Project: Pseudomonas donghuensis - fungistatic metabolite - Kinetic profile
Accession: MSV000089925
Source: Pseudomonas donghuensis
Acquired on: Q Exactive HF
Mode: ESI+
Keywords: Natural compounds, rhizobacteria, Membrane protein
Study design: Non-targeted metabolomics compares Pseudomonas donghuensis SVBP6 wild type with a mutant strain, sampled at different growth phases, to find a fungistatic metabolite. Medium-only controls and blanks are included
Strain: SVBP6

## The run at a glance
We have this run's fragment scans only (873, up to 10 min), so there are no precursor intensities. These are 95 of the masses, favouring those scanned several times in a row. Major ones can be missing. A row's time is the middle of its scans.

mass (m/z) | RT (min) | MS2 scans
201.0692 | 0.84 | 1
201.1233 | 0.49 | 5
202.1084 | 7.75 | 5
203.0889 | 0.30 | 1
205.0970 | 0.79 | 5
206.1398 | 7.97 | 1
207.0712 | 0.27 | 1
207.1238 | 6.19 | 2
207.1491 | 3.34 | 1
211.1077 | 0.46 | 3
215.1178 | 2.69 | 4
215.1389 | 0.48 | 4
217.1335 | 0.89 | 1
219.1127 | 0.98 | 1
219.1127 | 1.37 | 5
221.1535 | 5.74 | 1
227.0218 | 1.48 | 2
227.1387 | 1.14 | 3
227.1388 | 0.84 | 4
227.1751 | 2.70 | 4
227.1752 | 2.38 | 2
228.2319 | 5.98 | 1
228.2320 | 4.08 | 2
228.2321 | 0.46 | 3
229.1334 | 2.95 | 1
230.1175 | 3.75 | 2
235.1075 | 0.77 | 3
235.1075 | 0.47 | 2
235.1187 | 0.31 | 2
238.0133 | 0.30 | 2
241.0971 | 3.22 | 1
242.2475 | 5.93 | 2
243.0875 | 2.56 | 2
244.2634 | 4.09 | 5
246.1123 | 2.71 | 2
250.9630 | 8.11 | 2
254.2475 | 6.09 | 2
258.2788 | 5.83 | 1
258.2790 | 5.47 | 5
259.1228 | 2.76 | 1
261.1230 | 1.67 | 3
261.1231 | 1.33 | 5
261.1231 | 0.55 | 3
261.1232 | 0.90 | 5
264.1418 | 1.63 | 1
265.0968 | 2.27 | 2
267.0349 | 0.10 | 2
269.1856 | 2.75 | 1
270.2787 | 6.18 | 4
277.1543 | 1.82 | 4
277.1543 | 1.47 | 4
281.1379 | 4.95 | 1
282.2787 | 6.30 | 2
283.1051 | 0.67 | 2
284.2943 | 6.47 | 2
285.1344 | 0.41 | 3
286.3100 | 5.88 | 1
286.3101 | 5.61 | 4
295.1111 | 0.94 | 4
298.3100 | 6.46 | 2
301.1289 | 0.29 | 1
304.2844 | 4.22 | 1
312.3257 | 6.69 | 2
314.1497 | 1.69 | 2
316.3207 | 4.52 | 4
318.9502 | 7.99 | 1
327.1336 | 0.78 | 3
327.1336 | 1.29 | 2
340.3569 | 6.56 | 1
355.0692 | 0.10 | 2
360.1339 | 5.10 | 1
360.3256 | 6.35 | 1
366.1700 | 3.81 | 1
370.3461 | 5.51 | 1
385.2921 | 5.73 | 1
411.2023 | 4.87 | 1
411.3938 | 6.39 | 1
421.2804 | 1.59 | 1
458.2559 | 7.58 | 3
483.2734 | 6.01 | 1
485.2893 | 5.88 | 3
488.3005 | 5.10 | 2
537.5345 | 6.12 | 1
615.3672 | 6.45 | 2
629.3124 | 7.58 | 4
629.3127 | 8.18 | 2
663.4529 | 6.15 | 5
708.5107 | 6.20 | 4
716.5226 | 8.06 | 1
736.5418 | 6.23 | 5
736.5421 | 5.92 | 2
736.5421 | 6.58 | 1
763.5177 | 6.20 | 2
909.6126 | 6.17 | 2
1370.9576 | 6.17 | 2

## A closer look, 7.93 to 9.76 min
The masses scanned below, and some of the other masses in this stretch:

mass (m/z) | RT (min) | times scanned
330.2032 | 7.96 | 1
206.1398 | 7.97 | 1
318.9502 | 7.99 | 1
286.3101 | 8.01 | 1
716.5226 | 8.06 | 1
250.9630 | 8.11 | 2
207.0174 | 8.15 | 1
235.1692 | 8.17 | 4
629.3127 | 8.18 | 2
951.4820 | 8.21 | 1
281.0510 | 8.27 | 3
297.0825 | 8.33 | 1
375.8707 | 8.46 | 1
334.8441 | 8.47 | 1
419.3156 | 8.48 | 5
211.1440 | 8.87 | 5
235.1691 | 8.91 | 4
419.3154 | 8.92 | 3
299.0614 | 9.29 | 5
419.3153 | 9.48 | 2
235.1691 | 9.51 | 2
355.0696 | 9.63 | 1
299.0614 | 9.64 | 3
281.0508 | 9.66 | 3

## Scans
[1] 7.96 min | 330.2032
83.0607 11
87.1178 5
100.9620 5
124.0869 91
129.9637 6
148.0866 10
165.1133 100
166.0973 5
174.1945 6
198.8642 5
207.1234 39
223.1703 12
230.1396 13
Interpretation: Small ions: 166.0973 C8H12N3O+, 165.1133 C8H13N4+, 124.0869 C6H10N3+, 83.0607 C4H7N2+. Tentative formulas, best first: C16H24N7O+, score 0.18. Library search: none.

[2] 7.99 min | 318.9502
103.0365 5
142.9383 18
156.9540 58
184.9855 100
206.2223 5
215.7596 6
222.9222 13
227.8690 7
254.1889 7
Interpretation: Likely inorganic or metal-containing ion.

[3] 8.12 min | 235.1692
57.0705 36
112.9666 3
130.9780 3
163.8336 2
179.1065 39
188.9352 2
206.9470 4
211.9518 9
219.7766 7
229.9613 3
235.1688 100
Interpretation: Tentatively 3,5-Ditert-butyl-4-hydroxybenzaldehyde, CC(C)(C)c1cc(C=O)cc(C(C)(C)C)c1O (C15H22O2, [M+H]+).
Fragment ions:
- 57.0705 = C4H9+
- 179.1065 = C11H15O2+ loss of C4H8
- 235.1688 = C15H23O2+ precursor
Ranked candidates for C15H22O2 [M+H]+:
- 3,5-Ditert-butyl-4-hydroxybenzaldehyde, CC(C)(C)c1cc(C=O)cc(C(C)(C)C)c1O (0.56)
- 3,5-Di-tert-butylsalicylaldehyde, CC(C)(C)c1cc(C=O)c(O)c(C(C)(C)C)c1 (0.09)
- something else (0.35)

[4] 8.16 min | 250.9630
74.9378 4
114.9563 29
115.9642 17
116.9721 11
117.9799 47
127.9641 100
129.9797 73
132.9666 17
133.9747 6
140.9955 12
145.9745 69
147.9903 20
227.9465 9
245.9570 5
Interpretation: Likely inorganic or metal-containing ion.

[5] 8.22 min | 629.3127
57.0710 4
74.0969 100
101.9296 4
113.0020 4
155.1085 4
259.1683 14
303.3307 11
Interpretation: Small ions: 74.0969 C4H12N+. Formula: undetermined. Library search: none.

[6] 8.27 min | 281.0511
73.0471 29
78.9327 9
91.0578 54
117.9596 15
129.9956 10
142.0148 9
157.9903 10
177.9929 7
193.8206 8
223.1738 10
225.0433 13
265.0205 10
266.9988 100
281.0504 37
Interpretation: Likely siloxane background ion.

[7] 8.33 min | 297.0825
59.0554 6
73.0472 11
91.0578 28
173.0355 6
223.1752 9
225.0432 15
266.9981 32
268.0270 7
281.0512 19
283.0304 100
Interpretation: Likely iron adduct ion: FeC10H25O4S+.

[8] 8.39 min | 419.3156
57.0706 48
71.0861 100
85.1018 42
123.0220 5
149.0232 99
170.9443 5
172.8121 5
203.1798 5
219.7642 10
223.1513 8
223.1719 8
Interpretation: C26H43O4+; most likely C26H42O4 as [M+H]+. No structure assigned. Class: Benzene and substituted derivatives.
Fragment ions:
- 57.0706 = C4H9+
- 71.0861 = C5H11+
- 85.1018 = C6H13+
- 149.0232 = C8H5O3+
- 203.1798 = C15H23+

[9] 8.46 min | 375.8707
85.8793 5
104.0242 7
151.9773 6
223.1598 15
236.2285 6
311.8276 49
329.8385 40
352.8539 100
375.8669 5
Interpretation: Likely inorganic or metal-containing ion.

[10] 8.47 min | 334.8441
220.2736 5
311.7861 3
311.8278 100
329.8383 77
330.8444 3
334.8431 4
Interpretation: Likely inorganic or metal-containing ion.

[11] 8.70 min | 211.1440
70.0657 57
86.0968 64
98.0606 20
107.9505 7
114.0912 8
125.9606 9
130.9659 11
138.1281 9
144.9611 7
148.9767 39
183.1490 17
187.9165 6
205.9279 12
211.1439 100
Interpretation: Tentatively Cyclo(proline-leucine), CC(C)CC1NC(=O)C2CCCN2C1=O or a related isomer (C11H18N2O2, [M+H]+). Class: Carboxylic acids and derivatives.
Fragment ions:
- 70.0657 = C4H8N+
- 86.0968 = C5H12N+
- 98.0606 = C5H8NO+
- 114.0912 = C6H12NO+ loss of C5H7NO
- 138.1281 = C9H16N+ loss of C2H3NO2
- 183.1490 = C10H19N2O+ loss of CO
- 211.1439 = C11H19N2O2+ precursor
Ranked candidates for C11H18N2O2 [M+H]+:
- Cyclo(proline-leucine), CC(C)CC1NC(=O)C2CCCN2C1=O (0.33)
- something else (0.67)

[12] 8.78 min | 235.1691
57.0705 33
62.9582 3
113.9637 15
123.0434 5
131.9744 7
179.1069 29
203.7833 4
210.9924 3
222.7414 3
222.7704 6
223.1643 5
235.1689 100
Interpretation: Tentatively 3,5-Ditert-butyl-4-hydroxybenzaldehyde, CC(C)(C)c1cc(C=O)cc(C(C)(C)C)c1O (C15H22O2, [M+H]+). A better scan would help confirm this.
Fragment ions:
- 57.0705 = C4H9+
- 123.0434 = C7H7O2+
- 179.1069 = C11H15O2+ loss of C4H8
- 235.1689 = C15H23O2+ precursor
Ranked candidates for C15H22O2 [M+H]+:
- 3,5-Ditert-butyl-4-hydroxybenzaldehyde, CC(C)(C)c1cc(C=O)cc(C(C)(C)C)c1O (0.57)
- 3,5-Di-tert-butylsalicylaldehyde, CC(C)(C)c1cc(C=O)c(O)c(C(C)(C)C)c1 (0.09)
- something else (0.34)

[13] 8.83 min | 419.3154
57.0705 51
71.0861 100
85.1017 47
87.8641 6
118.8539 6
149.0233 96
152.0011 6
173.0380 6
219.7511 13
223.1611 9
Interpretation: C26H43O4+; most likely C26H42O4 as [M+H]+. No structure assigned. Class: Benzene and substituted derivatives.
Fragment ions:
- 57.0705 = C4H9+
- 71.0861 = C5H11+
- 85.1017 = C6H13+
- 149.0233 = C8H5O3+

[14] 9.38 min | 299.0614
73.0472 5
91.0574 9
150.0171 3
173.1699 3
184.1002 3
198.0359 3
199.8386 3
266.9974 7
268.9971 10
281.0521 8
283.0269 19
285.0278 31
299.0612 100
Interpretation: Likely metal adduct ion.

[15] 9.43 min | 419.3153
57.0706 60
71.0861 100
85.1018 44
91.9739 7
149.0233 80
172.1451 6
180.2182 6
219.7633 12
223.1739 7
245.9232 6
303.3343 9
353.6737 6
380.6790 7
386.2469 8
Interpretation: C26H43O4+; most likely C26H42O4 as [M+H]+. No structure assigned. Class: Benzene and substituted derivatives.
Fragment ions:
- 57.0706 = C4H9+
- 71.0861 = C5H11+
- 85.1018 = C6H13+
- 149.0233 = C8H5O3+

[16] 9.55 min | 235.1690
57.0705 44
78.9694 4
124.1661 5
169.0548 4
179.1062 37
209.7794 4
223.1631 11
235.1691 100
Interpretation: Tentatively 3,5-Ditert-butyl-4-hydroxybenzaldehyde, CC(C)(C)c1cc(C=O)cc(C(C)(C)C)c1O or a related isomer (C15H22O2, [M+H]+).
Fragment ions:
- 57.0705 = C4H9+
- 179.1062 = C11H15O2+ loss of C4H8
- 235.1691 = C15H23O2+ precursor
Ranked candidates for C15H22O2 [M+H]+:
- 3,5-Ditert-butyl-4-hydroxybenzaldehyde, CC(C)(C)c1cc(C=O)cc(C(C)(C)C)c1O (0.35)
- 3,5-Di-tert-butylsalicylaldehyde, CC(C)(C)c1cc(C=O)c(O)c(C(C)(C)C)c1 (0.13)
- something else (0.52)

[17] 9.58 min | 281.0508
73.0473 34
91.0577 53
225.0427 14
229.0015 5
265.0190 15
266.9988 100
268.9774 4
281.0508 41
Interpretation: Likely siloxane background ion.

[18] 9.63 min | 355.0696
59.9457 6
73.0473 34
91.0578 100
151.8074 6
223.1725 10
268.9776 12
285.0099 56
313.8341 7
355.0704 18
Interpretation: Likely siloxane background ion.

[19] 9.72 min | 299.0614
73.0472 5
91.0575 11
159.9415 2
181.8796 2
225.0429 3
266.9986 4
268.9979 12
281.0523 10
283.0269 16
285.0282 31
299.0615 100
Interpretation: Likely metal adduct ion.

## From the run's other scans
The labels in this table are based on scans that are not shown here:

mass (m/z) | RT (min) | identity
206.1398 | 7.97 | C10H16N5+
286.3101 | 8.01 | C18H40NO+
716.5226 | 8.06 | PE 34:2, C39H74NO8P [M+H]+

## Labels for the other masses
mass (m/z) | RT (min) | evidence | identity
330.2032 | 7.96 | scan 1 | unknown
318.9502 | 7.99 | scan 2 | probably an inorganic or metal-containing ion
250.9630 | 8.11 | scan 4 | probably an inorganic or metal-containing ion
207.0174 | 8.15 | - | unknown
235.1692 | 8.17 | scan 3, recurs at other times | tentatively 3,5-Ditert-butyl-4-hydroxybenzaldehyde, C15H22O2 [M+H]+, usually a lab contaminant (perhaps background, or a peak's tail)
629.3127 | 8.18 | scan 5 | unknown
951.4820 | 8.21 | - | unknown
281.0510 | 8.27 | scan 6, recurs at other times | probably a siloxane background ion (perhaps background, or a peak's tail)
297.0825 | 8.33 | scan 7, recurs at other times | probably an iron adduct ion (perhaps background, or a peak's tail)
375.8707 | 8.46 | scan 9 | probably an inorganic or metal-containing ion
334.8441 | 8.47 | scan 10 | probably an inorganic or metal-containing ion
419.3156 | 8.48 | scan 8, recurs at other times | probably C26H42O4 [M+H]+ (perhaps background, or a peak's tail)
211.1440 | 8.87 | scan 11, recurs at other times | tentatively Cyclo(proline-leucine) or an isomer, C11H18N2O2 [M+H]+ (perhaps background, or a peak's tail)
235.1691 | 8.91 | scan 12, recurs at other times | tentatively 3,5-Ditert-butyl-4-hydroxybenzaldehyde, C15H22O2 [M+H]+, usually a lab contaminant (perhaps background, or a peak's tail)
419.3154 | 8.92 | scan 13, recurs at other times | probably C26H42O4 [M+H]+ (perhaps background, or a peak's tail)
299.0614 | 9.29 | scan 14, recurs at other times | probably a metal adduct ion (perhaps background, or a peak's tail)
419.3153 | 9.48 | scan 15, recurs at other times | probably C26H42O4 [M+H]+ (perhaps background, or a peak's tail)
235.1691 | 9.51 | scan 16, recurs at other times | tentatively 3,5-Ditert-butyl-4-hydroxybenzaldehyde or an isomer, C15H22O2 [M+H]+, usually a lab contaminant (perhaps background, or a peak's tail)
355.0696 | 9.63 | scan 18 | probably a siloxane background ion
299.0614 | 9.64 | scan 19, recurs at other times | probably a metal adduct ion (perhaps background, or a peak's tail)
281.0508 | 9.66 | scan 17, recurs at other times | probably a siloxane background ion (perhaps background, or a peak's tail)